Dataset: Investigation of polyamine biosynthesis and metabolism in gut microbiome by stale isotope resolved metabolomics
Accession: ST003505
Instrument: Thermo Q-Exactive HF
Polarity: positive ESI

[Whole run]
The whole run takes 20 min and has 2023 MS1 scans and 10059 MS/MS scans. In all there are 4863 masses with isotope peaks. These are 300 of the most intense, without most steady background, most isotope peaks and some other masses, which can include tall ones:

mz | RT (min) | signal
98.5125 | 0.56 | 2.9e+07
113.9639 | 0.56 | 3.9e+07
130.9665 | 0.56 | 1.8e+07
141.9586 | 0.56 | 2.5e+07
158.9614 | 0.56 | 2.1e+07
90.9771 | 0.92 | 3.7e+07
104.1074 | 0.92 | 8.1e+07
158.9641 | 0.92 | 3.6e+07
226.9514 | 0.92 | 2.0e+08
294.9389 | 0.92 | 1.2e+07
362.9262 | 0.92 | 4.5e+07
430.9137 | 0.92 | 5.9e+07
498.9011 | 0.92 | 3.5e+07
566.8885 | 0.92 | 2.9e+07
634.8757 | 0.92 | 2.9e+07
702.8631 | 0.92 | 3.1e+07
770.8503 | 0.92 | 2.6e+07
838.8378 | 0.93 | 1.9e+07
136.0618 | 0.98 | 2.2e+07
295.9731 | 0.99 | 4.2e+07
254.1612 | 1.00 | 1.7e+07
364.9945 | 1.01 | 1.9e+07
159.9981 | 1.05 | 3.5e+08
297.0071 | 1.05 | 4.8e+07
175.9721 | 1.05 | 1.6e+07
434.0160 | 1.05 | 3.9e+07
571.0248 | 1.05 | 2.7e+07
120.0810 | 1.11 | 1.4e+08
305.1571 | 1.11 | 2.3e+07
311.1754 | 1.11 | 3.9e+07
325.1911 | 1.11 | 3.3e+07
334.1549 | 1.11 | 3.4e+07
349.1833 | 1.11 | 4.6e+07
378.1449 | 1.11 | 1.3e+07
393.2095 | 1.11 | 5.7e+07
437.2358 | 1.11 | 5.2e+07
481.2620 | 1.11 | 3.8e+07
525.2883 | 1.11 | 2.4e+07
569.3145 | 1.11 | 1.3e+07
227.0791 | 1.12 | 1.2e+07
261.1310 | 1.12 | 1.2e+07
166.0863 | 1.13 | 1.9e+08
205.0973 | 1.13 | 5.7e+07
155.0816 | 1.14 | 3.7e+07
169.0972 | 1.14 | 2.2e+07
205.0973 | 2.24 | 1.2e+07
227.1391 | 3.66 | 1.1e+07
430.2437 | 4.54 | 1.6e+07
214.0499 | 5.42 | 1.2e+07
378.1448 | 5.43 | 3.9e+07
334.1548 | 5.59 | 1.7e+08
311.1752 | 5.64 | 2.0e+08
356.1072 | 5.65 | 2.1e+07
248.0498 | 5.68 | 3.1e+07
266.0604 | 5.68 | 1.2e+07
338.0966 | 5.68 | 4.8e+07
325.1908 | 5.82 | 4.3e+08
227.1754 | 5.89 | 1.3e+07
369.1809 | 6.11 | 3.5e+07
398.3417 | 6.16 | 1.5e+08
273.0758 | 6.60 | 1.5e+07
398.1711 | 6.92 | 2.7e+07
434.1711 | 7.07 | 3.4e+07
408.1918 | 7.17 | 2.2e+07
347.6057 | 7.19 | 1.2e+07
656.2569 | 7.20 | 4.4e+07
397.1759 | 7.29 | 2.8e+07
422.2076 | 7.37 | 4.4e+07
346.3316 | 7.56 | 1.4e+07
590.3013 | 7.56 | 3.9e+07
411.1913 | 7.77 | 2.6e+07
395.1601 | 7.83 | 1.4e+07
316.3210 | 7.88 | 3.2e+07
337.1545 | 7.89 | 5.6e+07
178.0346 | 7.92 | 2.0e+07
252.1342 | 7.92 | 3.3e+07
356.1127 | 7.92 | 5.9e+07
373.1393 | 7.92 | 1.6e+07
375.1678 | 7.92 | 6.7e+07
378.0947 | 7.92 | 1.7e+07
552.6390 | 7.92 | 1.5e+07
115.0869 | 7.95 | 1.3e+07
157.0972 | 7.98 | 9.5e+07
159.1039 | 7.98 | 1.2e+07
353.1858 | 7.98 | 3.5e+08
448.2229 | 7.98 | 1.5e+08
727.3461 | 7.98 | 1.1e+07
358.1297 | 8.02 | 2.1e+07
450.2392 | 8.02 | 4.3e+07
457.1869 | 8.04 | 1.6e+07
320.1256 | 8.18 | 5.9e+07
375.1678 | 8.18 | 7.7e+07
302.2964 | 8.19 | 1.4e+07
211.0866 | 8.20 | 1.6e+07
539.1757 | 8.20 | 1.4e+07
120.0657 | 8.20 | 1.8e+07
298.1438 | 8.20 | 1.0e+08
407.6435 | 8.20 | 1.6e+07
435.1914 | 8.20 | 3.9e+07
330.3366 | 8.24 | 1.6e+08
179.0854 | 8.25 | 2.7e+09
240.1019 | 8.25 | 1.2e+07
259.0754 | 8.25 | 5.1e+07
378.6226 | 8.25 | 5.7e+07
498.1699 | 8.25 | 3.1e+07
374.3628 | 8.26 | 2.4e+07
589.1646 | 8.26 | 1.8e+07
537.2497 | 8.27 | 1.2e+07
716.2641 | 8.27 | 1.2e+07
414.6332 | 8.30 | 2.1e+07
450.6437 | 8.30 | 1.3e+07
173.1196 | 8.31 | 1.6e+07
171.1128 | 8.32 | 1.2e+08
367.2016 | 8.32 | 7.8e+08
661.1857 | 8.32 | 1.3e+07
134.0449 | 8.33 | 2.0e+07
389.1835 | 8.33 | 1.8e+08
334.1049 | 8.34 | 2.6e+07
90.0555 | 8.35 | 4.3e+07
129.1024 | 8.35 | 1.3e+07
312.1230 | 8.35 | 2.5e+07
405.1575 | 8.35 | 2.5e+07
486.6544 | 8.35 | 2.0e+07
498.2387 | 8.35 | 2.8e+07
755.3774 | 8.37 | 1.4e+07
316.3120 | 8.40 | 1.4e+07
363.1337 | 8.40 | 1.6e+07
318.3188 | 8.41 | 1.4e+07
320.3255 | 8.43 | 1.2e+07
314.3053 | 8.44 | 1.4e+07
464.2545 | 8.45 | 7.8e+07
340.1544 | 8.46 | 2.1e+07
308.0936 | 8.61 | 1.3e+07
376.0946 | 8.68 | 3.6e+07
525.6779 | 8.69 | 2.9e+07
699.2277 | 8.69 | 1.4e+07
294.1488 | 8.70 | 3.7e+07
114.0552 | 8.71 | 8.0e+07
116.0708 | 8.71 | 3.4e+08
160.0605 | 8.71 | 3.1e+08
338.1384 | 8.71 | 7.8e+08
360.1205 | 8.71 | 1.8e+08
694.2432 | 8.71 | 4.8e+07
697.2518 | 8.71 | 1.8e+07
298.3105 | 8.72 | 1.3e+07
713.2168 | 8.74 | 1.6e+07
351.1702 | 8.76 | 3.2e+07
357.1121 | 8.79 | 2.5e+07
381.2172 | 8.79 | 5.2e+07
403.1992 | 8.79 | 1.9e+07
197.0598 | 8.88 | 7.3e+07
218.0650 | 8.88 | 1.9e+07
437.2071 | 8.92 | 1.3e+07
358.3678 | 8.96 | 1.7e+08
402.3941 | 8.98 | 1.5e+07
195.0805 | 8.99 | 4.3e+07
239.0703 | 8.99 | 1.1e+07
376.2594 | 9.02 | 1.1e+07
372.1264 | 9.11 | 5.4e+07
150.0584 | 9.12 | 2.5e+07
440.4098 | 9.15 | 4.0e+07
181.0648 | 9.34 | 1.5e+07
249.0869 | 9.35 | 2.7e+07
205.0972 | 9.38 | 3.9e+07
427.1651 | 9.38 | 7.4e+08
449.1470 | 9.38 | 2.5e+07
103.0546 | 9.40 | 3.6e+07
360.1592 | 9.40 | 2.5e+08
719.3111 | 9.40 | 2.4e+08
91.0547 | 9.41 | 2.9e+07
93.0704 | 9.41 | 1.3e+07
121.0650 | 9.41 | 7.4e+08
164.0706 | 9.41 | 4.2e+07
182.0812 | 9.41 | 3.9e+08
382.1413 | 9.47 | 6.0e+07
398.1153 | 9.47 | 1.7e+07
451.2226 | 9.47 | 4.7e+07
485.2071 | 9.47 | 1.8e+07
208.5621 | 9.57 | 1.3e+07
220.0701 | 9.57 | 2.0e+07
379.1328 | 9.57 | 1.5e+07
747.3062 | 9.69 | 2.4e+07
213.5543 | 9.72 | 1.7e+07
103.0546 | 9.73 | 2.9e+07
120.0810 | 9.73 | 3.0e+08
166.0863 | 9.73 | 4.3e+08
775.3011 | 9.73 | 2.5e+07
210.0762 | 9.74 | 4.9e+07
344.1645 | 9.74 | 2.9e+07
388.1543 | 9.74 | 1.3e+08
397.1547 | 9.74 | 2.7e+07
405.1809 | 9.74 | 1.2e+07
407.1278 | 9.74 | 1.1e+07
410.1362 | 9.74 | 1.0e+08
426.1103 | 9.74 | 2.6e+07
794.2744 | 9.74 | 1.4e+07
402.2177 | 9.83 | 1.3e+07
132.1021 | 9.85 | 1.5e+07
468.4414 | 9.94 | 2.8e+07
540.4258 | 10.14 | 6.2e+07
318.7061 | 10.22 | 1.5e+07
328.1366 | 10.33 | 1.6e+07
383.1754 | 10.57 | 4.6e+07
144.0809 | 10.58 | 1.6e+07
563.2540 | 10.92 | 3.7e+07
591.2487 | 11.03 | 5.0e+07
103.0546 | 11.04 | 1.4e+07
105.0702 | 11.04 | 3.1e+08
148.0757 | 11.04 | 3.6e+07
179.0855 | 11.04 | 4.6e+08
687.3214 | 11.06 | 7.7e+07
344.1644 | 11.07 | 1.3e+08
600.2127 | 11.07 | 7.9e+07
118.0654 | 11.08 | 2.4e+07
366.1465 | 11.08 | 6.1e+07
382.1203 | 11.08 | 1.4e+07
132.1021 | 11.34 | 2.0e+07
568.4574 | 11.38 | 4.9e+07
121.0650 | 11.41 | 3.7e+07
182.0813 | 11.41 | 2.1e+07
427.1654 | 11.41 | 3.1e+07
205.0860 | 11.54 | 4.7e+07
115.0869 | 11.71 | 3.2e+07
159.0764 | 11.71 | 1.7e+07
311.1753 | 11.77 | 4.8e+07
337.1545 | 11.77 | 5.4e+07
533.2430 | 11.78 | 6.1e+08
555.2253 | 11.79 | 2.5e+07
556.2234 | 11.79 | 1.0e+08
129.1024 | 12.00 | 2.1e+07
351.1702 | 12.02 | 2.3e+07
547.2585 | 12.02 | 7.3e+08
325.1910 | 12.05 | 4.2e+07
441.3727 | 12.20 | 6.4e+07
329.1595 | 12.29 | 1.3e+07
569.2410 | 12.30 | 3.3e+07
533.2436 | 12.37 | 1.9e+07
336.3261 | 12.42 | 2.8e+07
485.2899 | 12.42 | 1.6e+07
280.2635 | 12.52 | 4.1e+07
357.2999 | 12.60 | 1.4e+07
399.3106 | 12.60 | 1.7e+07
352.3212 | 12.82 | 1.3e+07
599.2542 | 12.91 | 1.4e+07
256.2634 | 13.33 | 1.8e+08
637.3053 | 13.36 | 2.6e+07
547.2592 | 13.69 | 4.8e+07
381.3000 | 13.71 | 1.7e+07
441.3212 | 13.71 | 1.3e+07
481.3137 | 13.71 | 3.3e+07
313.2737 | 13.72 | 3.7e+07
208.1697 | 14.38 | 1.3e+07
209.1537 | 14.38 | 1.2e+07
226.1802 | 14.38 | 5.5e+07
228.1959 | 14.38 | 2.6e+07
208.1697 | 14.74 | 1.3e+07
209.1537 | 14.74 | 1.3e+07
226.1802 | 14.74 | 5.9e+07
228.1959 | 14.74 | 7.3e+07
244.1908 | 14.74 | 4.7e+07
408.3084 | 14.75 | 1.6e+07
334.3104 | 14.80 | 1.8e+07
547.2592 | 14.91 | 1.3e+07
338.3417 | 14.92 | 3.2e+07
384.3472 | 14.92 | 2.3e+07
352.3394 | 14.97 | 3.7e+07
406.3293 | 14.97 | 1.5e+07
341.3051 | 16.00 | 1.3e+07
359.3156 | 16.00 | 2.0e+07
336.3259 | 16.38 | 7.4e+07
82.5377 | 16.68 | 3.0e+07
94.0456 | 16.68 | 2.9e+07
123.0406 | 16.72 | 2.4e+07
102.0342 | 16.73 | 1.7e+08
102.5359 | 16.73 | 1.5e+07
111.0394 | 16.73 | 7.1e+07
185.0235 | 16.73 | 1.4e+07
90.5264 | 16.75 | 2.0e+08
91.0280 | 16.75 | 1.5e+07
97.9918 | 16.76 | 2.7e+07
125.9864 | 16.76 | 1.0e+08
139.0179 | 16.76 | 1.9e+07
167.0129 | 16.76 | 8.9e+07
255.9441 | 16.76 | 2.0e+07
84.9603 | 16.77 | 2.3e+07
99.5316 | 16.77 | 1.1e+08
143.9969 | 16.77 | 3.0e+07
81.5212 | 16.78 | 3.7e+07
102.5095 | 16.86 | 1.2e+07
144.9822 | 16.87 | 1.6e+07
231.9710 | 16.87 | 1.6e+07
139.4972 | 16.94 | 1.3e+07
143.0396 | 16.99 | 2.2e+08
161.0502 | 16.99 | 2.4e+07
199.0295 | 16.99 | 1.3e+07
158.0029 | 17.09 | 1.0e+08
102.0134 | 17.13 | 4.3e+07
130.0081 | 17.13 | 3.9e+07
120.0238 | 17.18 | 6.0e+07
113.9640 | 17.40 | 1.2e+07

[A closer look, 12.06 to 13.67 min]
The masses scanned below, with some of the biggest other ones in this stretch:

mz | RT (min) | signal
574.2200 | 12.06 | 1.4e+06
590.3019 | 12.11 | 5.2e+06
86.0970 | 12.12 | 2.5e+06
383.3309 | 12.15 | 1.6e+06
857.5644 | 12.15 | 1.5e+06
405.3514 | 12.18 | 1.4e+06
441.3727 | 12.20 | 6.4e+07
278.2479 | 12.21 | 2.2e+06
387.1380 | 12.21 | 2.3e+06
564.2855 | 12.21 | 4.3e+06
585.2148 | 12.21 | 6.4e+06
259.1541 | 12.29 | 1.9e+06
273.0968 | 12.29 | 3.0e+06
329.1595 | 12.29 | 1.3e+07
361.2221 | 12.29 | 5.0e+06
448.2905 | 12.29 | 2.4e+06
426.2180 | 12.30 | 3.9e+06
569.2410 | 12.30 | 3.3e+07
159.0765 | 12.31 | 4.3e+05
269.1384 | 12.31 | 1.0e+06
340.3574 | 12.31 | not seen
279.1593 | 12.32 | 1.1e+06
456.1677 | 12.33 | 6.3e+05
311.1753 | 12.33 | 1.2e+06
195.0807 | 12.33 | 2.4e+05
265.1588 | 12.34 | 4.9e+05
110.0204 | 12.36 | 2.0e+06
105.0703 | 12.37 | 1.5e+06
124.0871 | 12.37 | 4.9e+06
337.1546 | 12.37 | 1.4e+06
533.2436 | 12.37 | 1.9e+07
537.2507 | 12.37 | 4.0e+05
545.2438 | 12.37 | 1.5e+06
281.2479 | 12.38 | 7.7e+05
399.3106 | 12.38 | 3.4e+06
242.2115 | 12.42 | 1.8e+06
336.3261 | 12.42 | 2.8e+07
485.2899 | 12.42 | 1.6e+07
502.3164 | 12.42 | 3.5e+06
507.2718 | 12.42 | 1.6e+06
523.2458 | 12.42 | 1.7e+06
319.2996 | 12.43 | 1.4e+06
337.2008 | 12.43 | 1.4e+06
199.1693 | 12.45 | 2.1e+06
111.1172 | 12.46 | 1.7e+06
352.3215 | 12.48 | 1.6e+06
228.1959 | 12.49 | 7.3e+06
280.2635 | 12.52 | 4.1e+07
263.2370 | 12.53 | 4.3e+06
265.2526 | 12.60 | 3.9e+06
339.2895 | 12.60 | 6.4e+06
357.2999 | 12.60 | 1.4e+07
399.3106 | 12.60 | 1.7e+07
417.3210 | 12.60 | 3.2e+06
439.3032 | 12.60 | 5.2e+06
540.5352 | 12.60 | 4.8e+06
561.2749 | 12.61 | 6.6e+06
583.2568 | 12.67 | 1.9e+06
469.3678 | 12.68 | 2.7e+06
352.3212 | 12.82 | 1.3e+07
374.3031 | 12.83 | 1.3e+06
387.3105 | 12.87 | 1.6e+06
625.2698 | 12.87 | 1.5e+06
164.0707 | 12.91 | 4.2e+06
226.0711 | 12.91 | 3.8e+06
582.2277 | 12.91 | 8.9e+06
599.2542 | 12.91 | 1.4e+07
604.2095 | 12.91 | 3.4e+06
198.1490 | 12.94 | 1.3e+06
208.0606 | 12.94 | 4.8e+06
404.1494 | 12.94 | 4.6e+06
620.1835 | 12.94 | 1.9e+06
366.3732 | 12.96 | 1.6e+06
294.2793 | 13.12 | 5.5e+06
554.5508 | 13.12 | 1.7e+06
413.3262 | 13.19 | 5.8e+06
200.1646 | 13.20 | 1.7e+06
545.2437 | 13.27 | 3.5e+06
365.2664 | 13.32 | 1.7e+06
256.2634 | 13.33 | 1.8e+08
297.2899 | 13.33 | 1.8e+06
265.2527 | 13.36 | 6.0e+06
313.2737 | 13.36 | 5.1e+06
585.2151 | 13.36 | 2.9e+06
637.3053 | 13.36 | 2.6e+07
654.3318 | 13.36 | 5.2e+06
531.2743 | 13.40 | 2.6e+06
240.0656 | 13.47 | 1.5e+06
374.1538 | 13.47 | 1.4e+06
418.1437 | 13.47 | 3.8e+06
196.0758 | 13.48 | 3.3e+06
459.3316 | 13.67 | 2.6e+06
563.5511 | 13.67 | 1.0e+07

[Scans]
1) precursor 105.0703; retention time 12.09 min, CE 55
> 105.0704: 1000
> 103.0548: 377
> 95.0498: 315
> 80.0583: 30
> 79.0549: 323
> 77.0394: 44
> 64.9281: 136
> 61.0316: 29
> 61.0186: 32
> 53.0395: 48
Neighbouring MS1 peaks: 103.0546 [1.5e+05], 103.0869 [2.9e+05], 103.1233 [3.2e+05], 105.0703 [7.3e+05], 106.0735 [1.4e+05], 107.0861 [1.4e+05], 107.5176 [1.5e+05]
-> Ion formula C8H9+; adduct and structure open. May be an in-source fragment.

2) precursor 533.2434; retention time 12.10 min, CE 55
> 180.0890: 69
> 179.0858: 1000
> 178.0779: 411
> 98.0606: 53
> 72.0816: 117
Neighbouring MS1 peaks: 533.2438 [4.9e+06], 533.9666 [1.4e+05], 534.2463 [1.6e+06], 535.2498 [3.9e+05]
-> Likely formula C34H32N2O4 ([M+H]+, ion C34H33N2O4+).
Possible structures for C34H32N2O4 [M+H]+ (probability):
- O=C(NCCCCNC(=O)OCC1c2ccccc2-c2ccccc21)OCC1c2ccccc2-c2ccccc21 (in silico) (0.23)
- something else (0.77)
Assigned peaks:
- 72.0816 = C4H10N+
- 98.0606 = C5H8NO+
- 178.0779 = C14H10+•
- 179.0858 = C14H11+

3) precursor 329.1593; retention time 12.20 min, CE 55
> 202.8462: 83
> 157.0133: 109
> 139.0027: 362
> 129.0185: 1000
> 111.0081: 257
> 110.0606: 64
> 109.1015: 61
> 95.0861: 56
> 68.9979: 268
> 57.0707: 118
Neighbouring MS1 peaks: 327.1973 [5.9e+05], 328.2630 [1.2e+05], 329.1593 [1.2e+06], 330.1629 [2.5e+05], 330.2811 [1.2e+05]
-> Ion formula C16H25O7+; adduct and structure open. Class: Carboxylic acids and derivatives.
Possible structures for C16H26O8 [M+H-H2O]+ (probability):
- CCCCCCCCOC(=O)CC(O)(CC(=O)OC(C)=O)C(=O)O (0.10)
- CCCCOC(=O)CC(O)(CC(=O)OCCCC)C(=O)OC(C)=O (0.09)
- CCCCOC(=O)CC(O)(CC(=O)OC(C)=O)C(=O)OCCCC (0.09)
- 3-acetyloxycarbonyl-3-hydroxy-5-octoxy-5-oxopentanoic acid, CCCCCCCCOC(=O)CC(O)(CC(=O)O)C(=O)OC(C)=O (0.05)
- CCCCC(CC)COC(=O)CC(O)(CC(=O)OC(C)=O)C(=O)O (0.05)
- something else (0.62)
Assigned peaks:
- 57.0707 = C4H9+
- 68.9979 = C3HO2+
- 95.0861 = C7H11+
- 109.1015 = C8H13+
- 111.0081 = C5H3O3+
- 129.0185 = C5H5O4+
- 157.0133 = C6H5O5+ (loss of C10H20O2)

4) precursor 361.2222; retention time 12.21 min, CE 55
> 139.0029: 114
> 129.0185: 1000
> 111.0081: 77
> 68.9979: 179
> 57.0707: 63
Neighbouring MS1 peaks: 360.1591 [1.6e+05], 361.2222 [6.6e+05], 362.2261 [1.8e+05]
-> [M+H]+, C18H32O7, CCCCOC(=O)CC(O)(CC(=O)OCCCC)C(=O)OCCCC, Tributyl citrate [level 2].
Assigned peaks:
- 57.0707 = C4H9+
- 68.9979 = C3HO2+
- 111.0081 = C5H3O3+
- 129.0185 = C5H5O4+

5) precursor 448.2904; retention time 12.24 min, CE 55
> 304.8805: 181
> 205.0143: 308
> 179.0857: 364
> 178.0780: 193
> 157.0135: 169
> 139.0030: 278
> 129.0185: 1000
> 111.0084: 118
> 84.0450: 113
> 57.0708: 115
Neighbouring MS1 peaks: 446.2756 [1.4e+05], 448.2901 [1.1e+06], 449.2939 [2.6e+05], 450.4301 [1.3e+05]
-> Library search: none. Formula: undetermined. Low-mass fragments fit 157.0135 C6H5O5+, 129.0185 C5H5O4+, 111.0084 C5H3O3+, 84.0450 C4H6NO+.

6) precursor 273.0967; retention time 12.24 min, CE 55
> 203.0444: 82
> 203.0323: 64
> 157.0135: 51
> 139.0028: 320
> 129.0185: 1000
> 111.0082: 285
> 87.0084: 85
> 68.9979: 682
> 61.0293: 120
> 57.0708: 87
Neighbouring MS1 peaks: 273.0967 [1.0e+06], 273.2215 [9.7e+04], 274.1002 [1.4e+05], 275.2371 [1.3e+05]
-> Ion formula C12H17O7+; adduct and structure open. Class: Carboxylic acids and derivatives.
Assigned peaks:
- 57.0708 = C4H9+
- 61.0293 = C2H5O2+
- 68.9979 = C3HO2+
- 87.0084 = C3H3O3+ (loss of C9H14O4)
- 111.0082 = C5H3O3+ (loss of C7H14O4)
- 129.0185 = C5H5O4+ (loss of C7H12O3)
- 157.0135 = C6H5O5+ (loss of C6H12O2)

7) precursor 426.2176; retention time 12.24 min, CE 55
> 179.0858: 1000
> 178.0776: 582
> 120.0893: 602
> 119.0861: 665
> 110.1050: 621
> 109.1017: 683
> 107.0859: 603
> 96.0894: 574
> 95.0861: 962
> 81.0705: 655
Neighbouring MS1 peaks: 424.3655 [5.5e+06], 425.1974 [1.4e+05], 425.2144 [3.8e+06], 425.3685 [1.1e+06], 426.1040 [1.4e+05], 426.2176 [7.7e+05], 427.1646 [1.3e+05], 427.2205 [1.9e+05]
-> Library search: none. Formula: undetermined. Low-mass fragments fit 119.0861 C9H11+, 109.1017 C8H13+, 107.0859 C8H11+, 95.0861 C7H11+, 81.0705 C6H9+.

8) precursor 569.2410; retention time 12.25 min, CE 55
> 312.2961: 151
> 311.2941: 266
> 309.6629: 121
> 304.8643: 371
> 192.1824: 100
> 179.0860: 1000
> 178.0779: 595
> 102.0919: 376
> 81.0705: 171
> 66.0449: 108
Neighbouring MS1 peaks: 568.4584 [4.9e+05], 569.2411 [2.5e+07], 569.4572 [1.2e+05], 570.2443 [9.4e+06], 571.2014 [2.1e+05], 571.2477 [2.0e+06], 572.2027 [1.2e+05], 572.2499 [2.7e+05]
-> Likely formula C35H34N2O4 ([M+Na]+, ion C35H34N2NaO4+). This ion alone may not settle the call.
Assigned peaks:
- 81.0705 = C6H9+
- 102.0919 = C5H12NO+
- 178.0779 = C14H10+•
- 179.0860 = C14H11+

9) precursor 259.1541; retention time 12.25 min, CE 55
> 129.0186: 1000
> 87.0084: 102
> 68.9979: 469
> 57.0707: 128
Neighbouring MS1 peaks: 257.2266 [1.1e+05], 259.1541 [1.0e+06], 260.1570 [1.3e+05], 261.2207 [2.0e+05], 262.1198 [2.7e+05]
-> Likely formula C13H22O5 ([M+H]+, ion C13H23O5+).
Possible structures for C13H22O5 [M+H]+ (probability):
- dibutyl 3-oxopentanedioate, CCCCOC(=O)CC(=O)CC(=O)OCCCC (0.09)
- dibutyl 2-acetylpropanedioate, CCCCOC(=O)C(C(C)=O)C(=O)OCCCC (0.05)
- ditert-butyl 3-oxopentanedioate, CC(C)(C)OC(=O)CC(=O)CC(=O)OC(C)(C)C (0.03)
- something else (0.83)
Assigned peaks:
- 57.0707 = C4H9+
- 68.9979 = C3HO2+ (loss of C10H22O3)
- 87.0084 = C3H3O3+ (loss of C10H20O2)
- 129.0186 = C5H5O4+ (loss of C8H18O)

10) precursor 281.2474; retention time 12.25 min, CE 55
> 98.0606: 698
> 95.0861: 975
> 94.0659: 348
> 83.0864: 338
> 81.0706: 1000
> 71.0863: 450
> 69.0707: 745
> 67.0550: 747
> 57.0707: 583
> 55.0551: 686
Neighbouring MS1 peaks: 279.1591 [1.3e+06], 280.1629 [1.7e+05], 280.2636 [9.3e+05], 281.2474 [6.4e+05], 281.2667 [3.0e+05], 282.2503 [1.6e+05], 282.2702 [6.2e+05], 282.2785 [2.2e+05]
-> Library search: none. Formula: undetermined. Low-mass fragments fit 95.0861 C7H11+, 81.0706 C6H9+.

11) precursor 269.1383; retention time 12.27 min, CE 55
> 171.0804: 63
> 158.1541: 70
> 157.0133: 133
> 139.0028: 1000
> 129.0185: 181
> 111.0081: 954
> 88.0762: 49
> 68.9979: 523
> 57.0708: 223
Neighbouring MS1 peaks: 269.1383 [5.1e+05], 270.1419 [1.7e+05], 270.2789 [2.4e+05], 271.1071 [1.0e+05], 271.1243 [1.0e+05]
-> Likely formula C14H20O5 ([M+H]+, ion C14H21O5+). Class: Furans.
Assigned peaks:
- 57.0708 = C4H9+
- 68.9979 = C3HO2+
- 111.0081 = C5H3O3+ (loss of C9H18O2)
- 129.0185 = C5H5O4+ (loss of C9H16O)
- 157.0133 = C6H5O5+ (loss of C8H16)
- 171.0804 = C12H11O+

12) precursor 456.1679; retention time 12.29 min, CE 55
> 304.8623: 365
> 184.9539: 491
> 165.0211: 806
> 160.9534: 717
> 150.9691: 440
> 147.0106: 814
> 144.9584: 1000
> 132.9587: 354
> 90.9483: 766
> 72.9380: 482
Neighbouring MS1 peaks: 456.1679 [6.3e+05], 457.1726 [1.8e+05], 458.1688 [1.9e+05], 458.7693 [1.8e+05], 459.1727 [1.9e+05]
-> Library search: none. Formula: undetermined.

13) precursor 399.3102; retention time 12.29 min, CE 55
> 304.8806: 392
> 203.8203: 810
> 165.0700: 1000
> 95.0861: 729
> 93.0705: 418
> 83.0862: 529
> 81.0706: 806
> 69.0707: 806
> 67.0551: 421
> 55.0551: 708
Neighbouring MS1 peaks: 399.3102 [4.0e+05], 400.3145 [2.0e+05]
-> Ion formula C23H43O5+; adduct and structure open. Class: Glycerolipids.
Assigned peaks:
- 55.0551 = C4H7+
- 67.0551 = C5H7+
- 69.0707 = C5H9+
- 81.0706 = C6H9+
- 83.0862 = C6H11+
- 93.0705 = C7H9+
- 95.0861 = C7H11+

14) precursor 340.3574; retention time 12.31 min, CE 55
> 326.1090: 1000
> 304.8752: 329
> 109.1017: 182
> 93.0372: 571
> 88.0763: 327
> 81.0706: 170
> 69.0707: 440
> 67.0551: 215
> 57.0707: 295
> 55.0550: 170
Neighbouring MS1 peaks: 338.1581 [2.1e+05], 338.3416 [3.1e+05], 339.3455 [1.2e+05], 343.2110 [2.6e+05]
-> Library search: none. Formula: undetermined. Low-mass fragments fit 109.1017 C8H13+, 88.0763 C4H10NO+, 81.0706 C6H9+.

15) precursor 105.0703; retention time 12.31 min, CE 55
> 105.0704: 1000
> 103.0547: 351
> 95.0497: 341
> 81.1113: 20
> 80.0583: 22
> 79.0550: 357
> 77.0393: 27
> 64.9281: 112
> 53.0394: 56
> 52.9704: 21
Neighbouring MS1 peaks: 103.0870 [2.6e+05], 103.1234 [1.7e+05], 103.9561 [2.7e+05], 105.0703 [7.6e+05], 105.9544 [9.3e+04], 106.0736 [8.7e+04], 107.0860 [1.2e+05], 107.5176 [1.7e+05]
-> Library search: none. Formula: undetermined. Low-mass fragments fit 103.0547 C8H7+, 79.0550 C6H7+, 77.0393 C6H5+.

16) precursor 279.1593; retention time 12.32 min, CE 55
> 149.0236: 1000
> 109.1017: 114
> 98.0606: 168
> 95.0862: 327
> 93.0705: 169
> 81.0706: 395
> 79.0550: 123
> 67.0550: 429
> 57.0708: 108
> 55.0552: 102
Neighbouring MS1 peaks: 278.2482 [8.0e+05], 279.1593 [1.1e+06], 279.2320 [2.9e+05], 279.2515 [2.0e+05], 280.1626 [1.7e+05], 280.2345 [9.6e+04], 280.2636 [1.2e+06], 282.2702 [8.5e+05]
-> Ion formula C16H23O4+; adduct and structure open. A better scan would help confirm this.
Assigned peaks:
- 55.0552 = C4H7+
- 57.0708 = C4H9+
- 67.0550 = C5H7+
- 79.0550 = C6H7+
- 81.0706 = C6H9+ (loss of C10H14O4)
- 93.0705 = C7H9+ (loss of C9H14O4)
- 95.0862 = C7H11+ (loss of C9H12O4)
- 109.1017 = C8H13+ (loss of C8H10O4)
- 149.0236 = C8H5O3+ (loss of C8H18O)

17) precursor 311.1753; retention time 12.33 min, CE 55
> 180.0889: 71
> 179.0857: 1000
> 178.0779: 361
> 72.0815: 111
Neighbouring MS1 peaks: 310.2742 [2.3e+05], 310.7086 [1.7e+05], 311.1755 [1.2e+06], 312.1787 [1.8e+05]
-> [M+H]+ of C19H22N2O2; a weak lead is NCCCCNC(=O)OCC1c2ccccc2-c2ccccc21 or something close to it. Class: Fluorenes.
Possible structures for C19H22N2O2 [M+H]+ (probability):
- NCCCCNC(=O)OCC1c2ccccc2-c2ccccc21 (0.46)
- something else (0.54)
Assigned peaks:
- 72.0815 = C4H10N+
- 178.0779 = C14H10+•
- 179.0857 = C14H11+ (loss of C5H12N2O2)

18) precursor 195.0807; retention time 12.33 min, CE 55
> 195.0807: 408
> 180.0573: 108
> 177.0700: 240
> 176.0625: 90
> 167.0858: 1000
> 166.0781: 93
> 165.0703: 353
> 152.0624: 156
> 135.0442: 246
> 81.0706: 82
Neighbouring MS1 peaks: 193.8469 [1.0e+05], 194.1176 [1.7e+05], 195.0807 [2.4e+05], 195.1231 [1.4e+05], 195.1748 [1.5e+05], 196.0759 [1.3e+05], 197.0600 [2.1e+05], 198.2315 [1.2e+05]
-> Ion formula C14H11O+; adduct and structure open.
Assigned peaks:
- 152.0624 = C12H8+•
- 165.0703 = C13H9+ (loss of CH2O)
- 167.0858 = C13H11+ (loss of CO)
- 177.0700 = C14H9+ (loss of H2O)
- 180.0573 = C13H8O+•
- 195.0807 = C14H11O+ precursor

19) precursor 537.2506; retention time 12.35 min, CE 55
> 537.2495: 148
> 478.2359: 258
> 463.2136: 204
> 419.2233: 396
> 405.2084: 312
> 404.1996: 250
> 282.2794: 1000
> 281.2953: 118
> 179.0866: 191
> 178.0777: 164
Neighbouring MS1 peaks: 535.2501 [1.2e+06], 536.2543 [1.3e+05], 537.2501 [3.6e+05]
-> Tentative composition C32H33N4O4+.

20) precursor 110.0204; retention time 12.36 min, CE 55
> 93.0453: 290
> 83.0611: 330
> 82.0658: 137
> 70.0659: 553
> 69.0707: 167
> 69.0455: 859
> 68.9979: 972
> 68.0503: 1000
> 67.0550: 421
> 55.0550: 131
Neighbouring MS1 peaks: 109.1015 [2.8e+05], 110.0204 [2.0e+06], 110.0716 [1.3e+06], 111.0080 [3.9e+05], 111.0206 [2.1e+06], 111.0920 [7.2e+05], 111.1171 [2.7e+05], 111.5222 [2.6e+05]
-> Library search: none. Formula: undetermined.

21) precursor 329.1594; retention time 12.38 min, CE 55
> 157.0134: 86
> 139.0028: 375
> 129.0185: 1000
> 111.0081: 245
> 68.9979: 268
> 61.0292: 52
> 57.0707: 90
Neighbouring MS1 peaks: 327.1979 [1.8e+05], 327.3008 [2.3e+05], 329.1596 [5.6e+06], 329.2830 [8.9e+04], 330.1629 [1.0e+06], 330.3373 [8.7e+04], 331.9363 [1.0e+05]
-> Ion formula C16H25O7+; adduct and structure open.
Possible structures for C16H26O8 [M+H-H2O]+ (probability):
- CCCCCCCCOC(=O)CC(O)(CC(=O)OC(C)=O)C(=O)O (0.10)
- CCCCOC(=O)CC(O)(CC(=O)OCCCC)C(=O)OC(C)=O (0.09)
- CCCCOC(=O)CC(O)(CC(=O)OC(C)=O)C(=O)OCCCC (0.09)
- 3-acetyloxycarbonyl-3-hydroxy-5-octoxy-5-oxopentanoic acid, CCCCCCCCOC(=O)CC(O)(CC(=O)O)C(=O)OC(C)=O (0.05)
- CCCCC(CC)COC(=O)CC(O)(CC(=O)OC(C)=O)C(=O)O (0.05)
- something else (0.62)
Assigned peaks:
- 57.0707 = C4H9+
- 61.0292 = C2H5O2+
- 68.9979 = C3HO2+
- 111.0081 = C5H3O3+
- 129.0185 = C5H5O4+
- 157.0134 = C6H5O5+ (loss of C10H20O2)

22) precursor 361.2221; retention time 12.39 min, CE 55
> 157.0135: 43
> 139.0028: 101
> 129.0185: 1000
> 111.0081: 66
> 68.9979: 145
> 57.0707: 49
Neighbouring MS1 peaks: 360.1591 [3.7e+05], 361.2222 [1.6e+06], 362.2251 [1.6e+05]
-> Neutral formula C18H32O7 ([M+H]+); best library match Tributyl citrate, SMILES CCCCOC(=O)CC(O)(CC(=O)OCCCC)C(=O)OCCCC.
Assigned peaks:
- 57.0707 = C4H9+
- 68.9979 = C3HO2+
- 111.0081 = C5H3O3+
- 129.0185 = C5H5O4+
- 157.0135 = C6H5O5+

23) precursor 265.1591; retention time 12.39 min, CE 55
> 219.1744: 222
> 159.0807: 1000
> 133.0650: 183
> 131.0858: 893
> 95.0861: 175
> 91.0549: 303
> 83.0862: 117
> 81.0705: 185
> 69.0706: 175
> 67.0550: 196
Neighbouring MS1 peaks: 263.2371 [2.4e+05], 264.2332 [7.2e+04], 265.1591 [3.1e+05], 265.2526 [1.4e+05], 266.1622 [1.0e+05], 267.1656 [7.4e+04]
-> Likely formula C19H20O ([M+H]+, ion C19H21O+).
Assigned peaks:
- 67.0550 = C5H7+ (loss of C14H14O)
- 69.0706 = C5H9+ (loss of C14H12O)
- 81.0705 = C6H9+ (loss of C13H12O)
- 83.0862 = C6H11+ (loss of C13H10O)
- 91.0549 = C7H7+ (loss of C12H14O)
- 95.0861 = C7H11+ (loss of C12H10O)
- 131.0858 = C10H11+ (loss of C9H10O)
- 133.0650 = C9H9O+ (loss of C10H12)
- 159.0807 = C11H11O+ (loss of C8H10)

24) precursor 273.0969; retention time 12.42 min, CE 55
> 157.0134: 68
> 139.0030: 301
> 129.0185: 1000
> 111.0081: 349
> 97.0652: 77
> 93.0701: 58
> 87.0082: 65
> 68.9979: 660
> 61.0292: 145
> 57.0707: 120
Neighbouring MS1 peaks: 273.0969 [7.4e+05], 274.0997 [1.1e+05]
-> Ion formula C12H17O7+; adduct and structure open.
Assigned peaks:
- 57.0707 = C4H9+
- 61.0292 = C2H5O2+
- 68.9979 = C3HO2+
- 87.0082 = C3H3O3+ (loss of C9H14O4)
- 93.0701 = C7H9+ (loss of C5H8O7)
- 97.0652 = C6H9O+ (loss of C6H8O6)
- 111.0081 = C5H3O3+ (loss of C7H14O4)
- 129.0185 = C5H5O4+ (loss of C7H12O3)
- 157.0134 = C6H5O5+ (loss of C6H12O2)

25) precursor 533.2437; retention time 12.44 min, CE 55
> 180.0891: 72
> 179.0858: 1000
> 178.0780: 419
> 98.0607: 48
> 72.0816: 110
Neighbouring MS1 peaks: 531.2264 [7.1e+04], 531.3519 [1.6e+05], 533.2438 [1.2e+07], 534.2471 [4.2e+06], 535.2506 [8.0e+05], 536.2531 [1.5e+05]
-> Likely formula C34H32N2O4 ([M+H]+, ion C34H33N2O4+).
Possible structures for C34H32N2O4 [M+H]+ (probability):
- O=C(NCCCCNC(=O)OCC1c2ccccc2-c2ccccc21)OCC1c2ccccc2-c2ccccc21 (in silico) (0.23)
- something else (0.77)
Assigned peaks:
- 72.0816 = C4H10N+
- 98.0607 = C5H8NO+
- 178.0780 = C14H10+•
- 179.0858 = C14H11+

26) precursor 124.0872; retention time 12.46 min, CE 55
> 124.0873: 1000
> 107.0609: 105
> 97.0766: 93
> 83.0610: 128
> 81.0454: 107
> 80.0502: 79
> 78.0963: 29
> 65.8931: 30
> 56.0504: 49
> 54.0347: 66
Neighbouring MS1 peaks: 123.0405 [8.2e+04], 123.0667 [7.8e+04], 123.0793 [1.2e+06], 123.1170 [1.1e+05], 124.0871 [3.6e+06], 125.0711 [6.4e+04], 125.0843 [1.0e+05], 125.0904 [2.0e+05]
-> Ion formula C6H10N3+; adduct and structure open.
Assigned peaks:
- 54.0347 = C3H4N+ (loss of C3H6N2)
- 56.0504 = C3H6N+ (loss of C3H4N2)
- 80.0502 = C5H6N+ (loss of CH4N2)
- 81.0454 = C4H5N2+ (loss of C2H5N)
- 83.0610 = C4H7N2+ (loss of C2H3N)
- 97.0766 = C5H9N2+ (loss of HCN)
- 107.0609 = C6H7N2+ (loss of NH3)
- 124.0873 = C6H10N3+ precursor

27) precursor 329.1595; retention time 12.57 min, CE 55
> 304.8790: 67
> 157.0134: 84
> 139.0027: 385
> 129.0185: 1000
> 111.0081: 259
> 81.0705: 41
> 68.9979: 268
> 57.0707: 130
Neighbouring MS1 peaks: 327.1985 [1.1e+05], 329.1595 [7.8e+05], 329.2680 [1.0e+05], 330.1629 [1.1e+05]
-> Ion formula C16H25O7+; adduct and structure open.
Possible structures for C16H26O8 [M+H-H2O]+ (probability):
- CCCCCCCCOC(=O)CC(O)(CC(=O)OC(C)=O)C(=O)O (0.10)
- CCCCOC(=O)CC(O)(CC(=O)OCCCC)C(=O)OC(C)=O (0.09)
- CCCCOC(=O)CC(O)(CC(=O)OC(C)=O)C(=O)OCCCC (0.09)
- 3-acetyloxycarbonyl-3-hydroxy-5-octoxy-5-oxopentanoic acid, CCCCCCCCOC(=O)CC(O)(CC(=O)O)C(=O)OC(C)=O (0.05)
- CCCCC(CC)COC(=O)CC(O)(CC(=O)OC(C)=O)C(=O)O (0.05)
- something else (0.62)
Assigned peaks:
- 57.0707 = C4H9+
- 68.9979 = C3HO2+
- 81.0705 = C6H9+
- 111.0081 = C5H3O3+
- 129.0185 = C5H5O4+
- 157.0134 = C6H5O5+ (loss of C10H20O2)

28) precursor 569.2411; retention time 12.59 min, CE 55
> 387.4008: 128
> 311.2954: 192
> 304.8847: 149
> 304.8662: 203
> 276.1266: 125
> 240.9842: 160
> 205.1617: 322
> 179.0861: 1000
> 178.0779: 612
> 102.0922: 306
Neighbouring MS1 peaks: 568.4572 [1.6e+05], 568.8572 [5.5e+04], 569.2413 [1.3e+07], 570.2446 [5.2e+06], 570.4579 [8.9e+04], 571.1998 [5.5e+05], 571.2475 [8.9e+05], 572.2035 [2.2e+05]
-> Likely formula C35H34N2O4 ([M+Na]+, ion C35H34N2NaO4+). This ion alone may not settle the call.
Assigned peaks:
- 102.0922 = C5H12NO+
- 178.0779 = C14H10+•
- 179.0861 = C14H11+
- 276.1266 = C18H16N2O+•

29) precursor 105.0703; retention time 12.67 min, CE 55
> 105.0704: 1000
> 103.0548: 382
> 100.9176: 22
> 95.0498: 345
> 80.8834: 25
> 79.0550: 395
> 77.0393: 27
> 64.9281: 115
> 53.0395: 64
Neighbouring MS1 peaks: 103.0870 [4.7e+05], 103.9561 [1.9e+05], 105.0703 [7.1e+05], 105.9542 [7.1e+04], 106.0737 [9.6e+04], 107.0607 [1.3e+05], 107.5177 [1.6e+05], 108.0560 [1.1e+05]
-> Ion formula C8H9+; adduct and structure open.

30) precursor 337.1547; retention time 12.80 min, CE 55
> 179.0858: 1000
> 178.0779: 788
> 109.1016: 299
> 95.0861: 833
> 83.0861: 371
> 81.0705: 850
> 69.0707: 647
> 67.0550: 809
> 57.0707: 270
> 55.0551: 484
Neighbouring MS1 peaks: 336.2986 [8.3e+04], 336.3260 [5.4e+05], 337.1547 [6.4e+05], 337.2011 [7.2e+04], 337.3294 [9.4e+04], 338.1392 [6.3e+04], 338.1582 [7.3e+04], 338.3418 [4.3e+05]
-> Tentative composition C20H21N2O3+. This spectrum alone may not be enough to confirm it.
Possible structures for C20H20N2O3 [M+H]+ (probability):
- COc1cc(C=CC(=O)NCCc2c[nH]c3ccccc23)ccc1O (0.40)
- something else (0.60)
Assigned peaks:
- 55.0551 = C4H7+
- 57.0707 = C4H9+
- 67.0550 = C5H7+
- 69.0707 = C5H9+
- 81.0705 = C6H9+
- 83.0861 = C6H11+
- 95.0861 = C7H11+
- 109.1016 = C8H13+
- 178.0779 = C14H10+•
- 179.0858 = C14H11+ (loss of C6H10N2O3)

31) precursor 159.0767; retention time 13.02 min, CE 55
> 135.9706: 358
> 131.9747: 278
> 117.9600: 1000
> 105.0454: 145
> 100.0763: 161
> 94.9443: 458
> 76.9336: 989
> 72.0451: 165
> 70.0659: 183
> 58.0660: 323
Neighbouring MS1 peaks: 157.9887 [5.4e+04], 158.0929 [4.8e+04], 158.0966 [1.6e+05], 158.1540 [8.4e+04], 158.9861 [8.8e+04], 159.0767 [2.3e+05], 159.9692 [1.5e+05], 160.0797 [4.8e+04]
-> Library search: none. Formula: undetermined. Mass differences fit 3 H2O to 105.0454. Low-mass fragments fit 100.0763 C5H10NO+, 72.0451 C3H6NO+.

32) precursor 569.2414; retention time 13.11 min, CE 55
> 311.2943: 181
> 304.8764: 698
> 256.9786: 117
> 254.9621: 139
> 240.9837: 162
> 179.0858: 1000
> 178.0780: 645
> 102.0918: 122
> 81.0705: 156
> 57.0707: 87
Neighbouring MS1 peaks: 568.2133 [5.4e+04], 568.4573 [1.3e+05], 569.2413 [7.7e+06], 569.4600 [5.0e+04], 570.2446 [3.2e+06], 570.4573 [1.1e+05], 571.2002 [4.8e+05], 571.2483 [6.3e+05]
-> Likely formula C35H34N2O4 ([M+Na]+, ion C35H34N2NaO4+). This ion alone may not settle the call.
Assigned peaks:
- 57.0707 = C4H9+
- 81.0705 = C6H9+
- 102.0918 = C5H12NO+
- 178.0780 = C14H10+•
- 179.0858 = C14H11+

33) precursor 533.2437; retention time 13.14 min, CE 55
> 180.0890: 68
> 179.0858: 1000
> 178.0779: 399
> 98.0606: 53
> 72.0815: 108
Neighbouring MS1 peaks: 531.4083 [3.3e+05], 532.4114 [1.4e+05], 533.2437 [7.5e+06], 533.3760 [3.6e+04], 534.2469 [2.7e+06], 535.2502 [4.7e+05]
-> Likely formula C34H32N2O4 ([M+H]+, ion C34H33N2O4+).
Possible structures for C34H32N2O4 [M+H]+ (probability):
- O=C(NCCCCNC(=O)OCC1c2ccccc2-c2ccccc21)OCC1c2ccccc2-c2ccccc21 (in silico) (0.23)
- something else (0.77)
Assigned peaks:
- 72.0815 = C4H10N+
- 98.0606 = C5H8NO+
- 178.0779 = C14H10+•
- 179.0858 = C14H11+

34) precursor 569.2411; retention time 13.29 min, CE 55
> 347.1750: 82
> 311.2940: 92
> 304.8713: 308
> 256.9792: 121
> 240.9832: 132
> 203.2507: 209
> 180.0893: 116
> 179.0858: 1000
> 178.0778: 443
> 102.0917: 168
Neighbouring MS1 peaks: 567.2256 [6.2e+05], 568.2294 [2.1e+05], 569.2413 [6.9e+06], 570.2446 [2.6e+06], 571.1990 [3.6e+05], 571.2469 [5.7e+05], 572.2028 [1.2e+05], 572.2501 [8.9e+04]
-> Likely formula C35H34N2O4 ([M+Na]+, ion C35H34N2NaO4+). This ion alone may not settle the call.
Assigned peaks:
- 102.0917 = C5H12NO+
- 178.0778 = C14H10+•
- 179.0858 = C14H11+
- 347.1750 = C20H24N2NaO2+

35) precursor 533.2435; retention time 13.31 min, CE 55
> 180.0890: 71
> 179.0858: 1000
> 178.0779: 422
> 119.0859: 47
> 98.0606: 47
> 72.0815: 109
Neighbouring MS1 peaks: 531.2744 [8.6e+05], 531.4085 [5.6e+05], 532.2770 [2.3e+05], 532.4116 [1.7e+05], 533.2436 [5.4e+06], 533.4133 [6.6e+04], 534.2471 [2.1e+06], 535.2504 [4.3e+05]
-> Likely formula C34H32N2O4 ([M+H]+, ion C34H33N2O4+).
Possible structures for C34H32N2O4 [M+H]+ (probability):
- O=C(NCCCCNC(=O)OCC1c2ccccc2-c2ccccc21)OCC1c2ccccc2-c2ccccc21 (in silico) (0.23)
- something else (0.77)
Assigned peaks:
- 72.0815 = C4H10N+
- 98.0606 = C5H8NO+
- 119.0859 = C9H11+
- 178.0779 = C14H10+•
- 179.0858 = C14H11+

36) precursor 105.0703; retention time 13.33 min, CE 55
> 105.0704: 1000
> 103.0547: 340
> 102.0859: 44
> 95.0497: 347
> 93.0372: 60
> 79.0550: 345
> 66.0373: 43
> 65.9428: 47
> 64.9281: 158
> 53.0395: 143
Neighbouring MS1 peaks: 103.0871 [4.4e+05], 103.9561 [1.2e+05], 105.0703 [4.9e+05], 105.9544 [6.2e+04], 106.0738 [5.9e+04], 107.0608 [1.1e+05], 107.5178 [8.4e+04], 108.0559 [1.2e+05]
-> Ion formula C8H9+; adduct and structure open.

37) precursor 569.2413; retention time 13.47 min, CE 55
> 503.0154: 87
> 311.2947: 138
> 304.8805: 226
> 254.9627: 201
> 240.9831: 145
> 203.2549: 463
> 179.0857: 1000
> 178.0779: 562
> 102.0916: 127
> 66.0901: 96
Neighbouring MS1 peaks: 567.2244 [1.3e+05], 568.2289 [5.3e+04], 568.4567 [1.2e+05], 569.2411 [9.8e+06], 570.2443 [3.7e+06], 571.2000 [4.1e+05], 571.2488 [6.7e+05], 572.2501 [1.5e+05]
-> Likely formula C35H34N2O4 ([M+Na]+, ion C35H34N2NaO4+). This ion alone may not settle the call.
Assigned peaks:
- 102.0916 = C5H12NO+
- 178.0779 = C14H10+•
- 179.0857 = C14H11+

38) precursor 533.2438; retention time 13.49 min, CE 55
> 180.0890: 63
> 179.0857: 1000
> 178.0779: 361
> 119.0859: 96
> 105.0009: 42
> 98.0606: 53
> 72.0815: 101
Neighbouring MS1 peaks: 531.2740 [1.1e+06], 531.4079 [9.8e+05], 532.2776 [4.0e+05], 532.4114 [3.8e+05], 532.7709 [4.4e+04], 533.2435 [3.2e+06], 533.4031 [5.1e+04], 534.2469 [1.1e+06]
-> Likely formula C34H32N2O4 ([M+H]+, ion C34H33N2O4+).
Possible structures for C34H32N2O4 [M+H]+ (probability):
- O=C(NCCCCNC(=O)OCC1c2ccccc2-c2ccccc21)OCC1c2ccccc2-c2ccccc21 (in silico) (0.23)
- something else (0.77)
Assigned peaks:
- 72.0815 = C4H10N+
- 98.0606 = C5H8NO+
- 119.0859 = C9H11+
- 178.0779 = C14H10+•
- 179.0857 = C14H11+

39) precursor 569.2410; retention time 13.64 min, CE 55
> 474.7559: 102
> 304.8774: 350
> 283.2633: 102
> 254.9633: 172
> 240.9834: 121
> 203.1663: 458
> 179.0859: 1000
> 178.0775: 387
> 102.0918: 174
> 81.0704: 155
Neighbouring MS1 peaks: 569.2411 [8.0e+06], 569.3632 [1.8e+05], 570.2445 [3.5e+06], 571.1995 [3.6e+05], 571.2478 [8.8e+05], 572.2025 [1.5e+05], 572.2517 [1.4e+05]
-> Likely formula C35H34N2O4 ([M+Na]+, ion C35H34N2NaO4+). This ion alone may not settle the call.
Assigned peaks:
- 81.0704 = C6H9+
- 102.0918 = C5H12NO+
- 178.0775 = C14H10+•
- 179.0859 = C14H11+

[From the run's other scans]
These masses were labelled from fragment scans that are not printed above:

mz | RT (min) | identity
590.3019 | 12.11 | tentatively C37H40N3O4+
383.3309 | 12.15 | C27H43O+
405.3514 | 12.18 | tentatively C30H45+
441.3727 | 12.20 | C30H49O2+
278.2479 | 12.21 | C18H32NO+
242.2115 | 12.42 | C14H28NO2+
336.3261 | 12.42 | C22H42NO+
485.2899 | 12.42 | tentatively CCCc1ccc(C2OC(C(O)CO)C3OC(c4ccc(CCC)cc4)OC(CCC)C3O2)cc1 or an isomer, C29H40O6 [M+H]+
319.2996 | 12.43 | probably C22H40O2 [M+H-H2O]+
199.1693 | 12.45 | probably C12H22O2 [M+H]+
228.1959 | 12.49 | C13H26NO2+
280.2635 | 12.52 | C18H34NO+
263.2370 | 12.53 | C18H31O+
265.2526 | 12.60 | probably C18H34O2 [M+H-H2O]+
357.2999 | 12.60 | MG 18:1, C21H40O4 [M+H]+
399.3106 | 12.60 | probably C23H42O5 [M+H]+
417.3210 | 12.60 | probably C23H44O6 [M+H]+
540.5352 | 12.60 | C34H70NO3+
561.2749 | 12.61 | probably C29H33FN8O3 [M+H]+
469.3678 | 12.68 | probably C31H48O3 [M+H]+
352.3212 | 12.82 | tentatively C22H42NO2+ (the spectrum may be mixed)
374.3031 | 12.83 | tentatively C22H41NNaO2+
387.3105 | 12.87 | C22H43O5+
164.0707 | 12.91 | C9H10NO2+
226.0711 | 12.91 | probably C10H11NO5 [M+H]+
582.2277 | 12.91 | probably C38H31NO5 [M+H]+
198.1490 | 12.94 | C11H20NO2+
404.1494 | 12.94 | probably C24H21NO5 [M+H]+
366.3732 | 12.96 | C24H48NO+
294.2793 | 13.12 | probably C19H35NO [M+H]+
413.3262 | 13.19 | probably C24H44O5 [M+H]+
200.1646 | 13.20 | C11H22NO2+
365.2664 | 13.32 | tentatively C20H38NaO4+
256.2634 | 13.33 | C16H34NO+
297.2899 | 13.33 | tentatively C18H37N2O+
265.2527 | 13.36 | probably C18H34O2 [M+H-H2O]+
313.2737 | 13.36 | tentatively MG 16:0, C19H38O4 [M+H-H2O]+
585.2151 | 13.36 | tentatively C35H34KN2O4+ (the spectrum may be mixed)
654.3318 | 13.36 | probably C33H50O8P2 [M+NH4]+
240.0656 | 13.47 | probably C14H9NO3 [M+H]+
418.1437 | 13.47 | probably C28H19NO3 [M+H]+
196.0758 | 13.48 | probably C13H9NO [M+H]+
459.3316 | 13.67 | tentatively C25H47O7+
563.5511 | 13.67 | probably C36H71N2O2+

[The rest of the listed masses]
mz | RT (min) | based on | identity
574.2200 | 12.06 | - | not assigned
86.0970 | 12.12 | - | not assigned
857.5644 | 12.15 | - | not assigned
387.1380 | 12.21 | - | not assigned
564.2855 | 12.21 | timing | probably [M+NH4]+ of the molecule that gives 569.2410 (C35H34N2O4)
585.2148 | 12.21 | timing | probably [M+K]+ of the molecule that gives 569.2410 (C35H34N2O4)
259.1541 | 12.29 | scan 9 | probably C13H22O5 [M+H]+
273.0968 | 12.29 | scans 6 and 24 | C12H17O7+
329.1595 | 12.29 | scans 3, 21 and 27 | C16H25O7+
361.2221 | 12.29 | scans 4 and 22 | putatively Tributyl citrate, C18H32O7 [M+H]+, usually a lab contaminant
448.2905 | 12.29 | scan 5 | not assigned
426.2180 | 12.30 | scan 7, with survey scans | probably an isotope peak of 425.2146
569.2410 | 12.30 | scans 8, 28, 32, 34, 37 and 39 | probably C35H34N2O4 [M+Na]+
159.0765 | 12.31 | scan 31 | not assigned
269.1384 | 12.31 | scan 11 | probably C14H20O5 [M+H]+
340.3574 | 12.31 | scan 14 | not assigned
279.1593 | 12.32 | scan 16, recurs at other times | probably C16H23O4+ (perhaps background, or a peak's tail)
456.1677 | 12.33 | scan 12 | not assigned
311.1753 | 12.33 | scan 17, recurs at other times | tentatively NCCCCNC(=O)OCC1c2ccccc2-c2ccccc21 or an isomer, C19H22N2O2 [M+H]+ (perhaps background, or a peak's tail)
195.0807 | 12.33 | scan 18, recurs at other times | C14H11O+ (perhaps background, or a peak's tail)
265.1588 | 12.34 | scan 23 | probably C19H20O [M+H]+
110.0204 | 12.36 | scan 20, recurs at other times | not assigned (perhaps background, or a peak's tail)
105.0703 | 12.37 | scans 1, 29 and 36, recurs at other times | probably C8H9+ (perhaps background, or a peak's tail)
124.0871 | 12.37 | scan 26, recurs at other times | C6H10N3+ (perhaps background, or a peak's tail)
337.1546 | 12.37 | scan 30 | tentatively C20H21N2O3+
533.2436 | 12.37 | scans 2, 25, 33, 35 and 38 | probably C34H32N2O4 [M+H]+
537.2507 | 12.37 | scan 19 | tentatively C32H33N4O4+
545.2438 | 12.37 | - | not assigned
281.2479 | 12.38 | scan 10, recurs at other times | not assigned (perhaps background, or a peak's tail)
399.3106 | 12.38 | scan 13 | C23H43O5+
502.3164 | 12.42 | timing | probably [M+NH4]+ of the molecule that gives 485.2899 (C29H40O6)
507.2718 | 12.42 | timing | probably [M+Na]+ of the molecule that gives 485.2899 (C29H40O6)
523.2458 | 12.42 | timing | probably [M+K]+ of the molecule that gives 485.2899 (C29H40O6)
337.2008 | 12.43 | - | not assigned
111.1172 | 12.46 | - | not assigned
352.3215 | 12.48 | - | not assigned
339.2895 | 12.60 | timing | probably [M+H-H2O]+ of the molecule that gives 357.2999 (MG 18:1)
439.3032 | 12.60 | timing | probably [M+Na]+ of the molecule that gives 417.3210 (C23H44O6)
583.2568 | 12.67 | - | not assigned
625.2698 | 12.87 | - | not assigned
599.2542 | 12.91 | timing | probably [M+NH4]+ of the molecule that gives 582.2277 (C38H31NO5)
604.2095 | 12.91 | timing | probably [M+Na]+ of the molecule that gives 582.2277 (C38H31NO5)
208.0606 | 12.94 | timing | probably [M+H-H2O]+ of the molecule that gives 226.0711 (C10H11NO5)
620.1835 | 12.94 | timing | probably [M+K]+ of the molecule that gives 582.2277 (C38H31NO5)
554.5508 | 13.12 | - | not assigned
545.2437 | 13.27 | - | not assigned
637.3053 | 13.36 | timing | probably [M+H]+ of the molecule that gives 654.3318 (C33H50O8P2)
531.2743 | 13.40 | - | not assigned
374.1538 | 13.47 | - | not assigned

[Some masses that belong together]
- At 12.30 min, 3 masses probably come from one molecule, C35H34N2O4: 569.2410 [M+Na]+, 564.2855 [M+NH4]+ and 585.2148 [M+K]+.
- At 12.42 min, 4 masses probably come from one molecule, tentatively CCCc1ccc(C2OC(C(O)CO)C3OC(c4ccc(CCC)cc4)OC(CCC)C3O2)cc1 or an isomer (C29H40O6): 485.2899 [M+H]+, 507.2718 [M+Na]+, 502.3164 [M+NH4]+ and 523.2458 [M+K]+.
- At 12.60 min, 2 masses probably come from one molecule, MG 18:1 (C21H40O4): 357.2999 [M+H]+ and 339.2895 [M+H-H2O]+.
- At 12.60 min, 2 masses probably come from one molecule, C23H44O6: 417.3210 [M+H]+ and 439.3032 [M+Na]+.
- At 12.91 min, 4 masses probably come from one molecule, C38H31NO5: 582.2277 [M+H]+, 604.2095 [M+Na]+, 599.2542 [M+NH4]+ and 620.1835 [M+K]+.
- At 12.91 min, 2 masses probably come from one molecule, C10H11NO5: 226.0711 [M+H]+ and 208.0606 [M+H-H2O]+.
- At 13.36 min, 2 masses probably come from one molecule, C33H50O8P2: 654.3318 [M+NH4]+ and 637.3053 [M+H]+.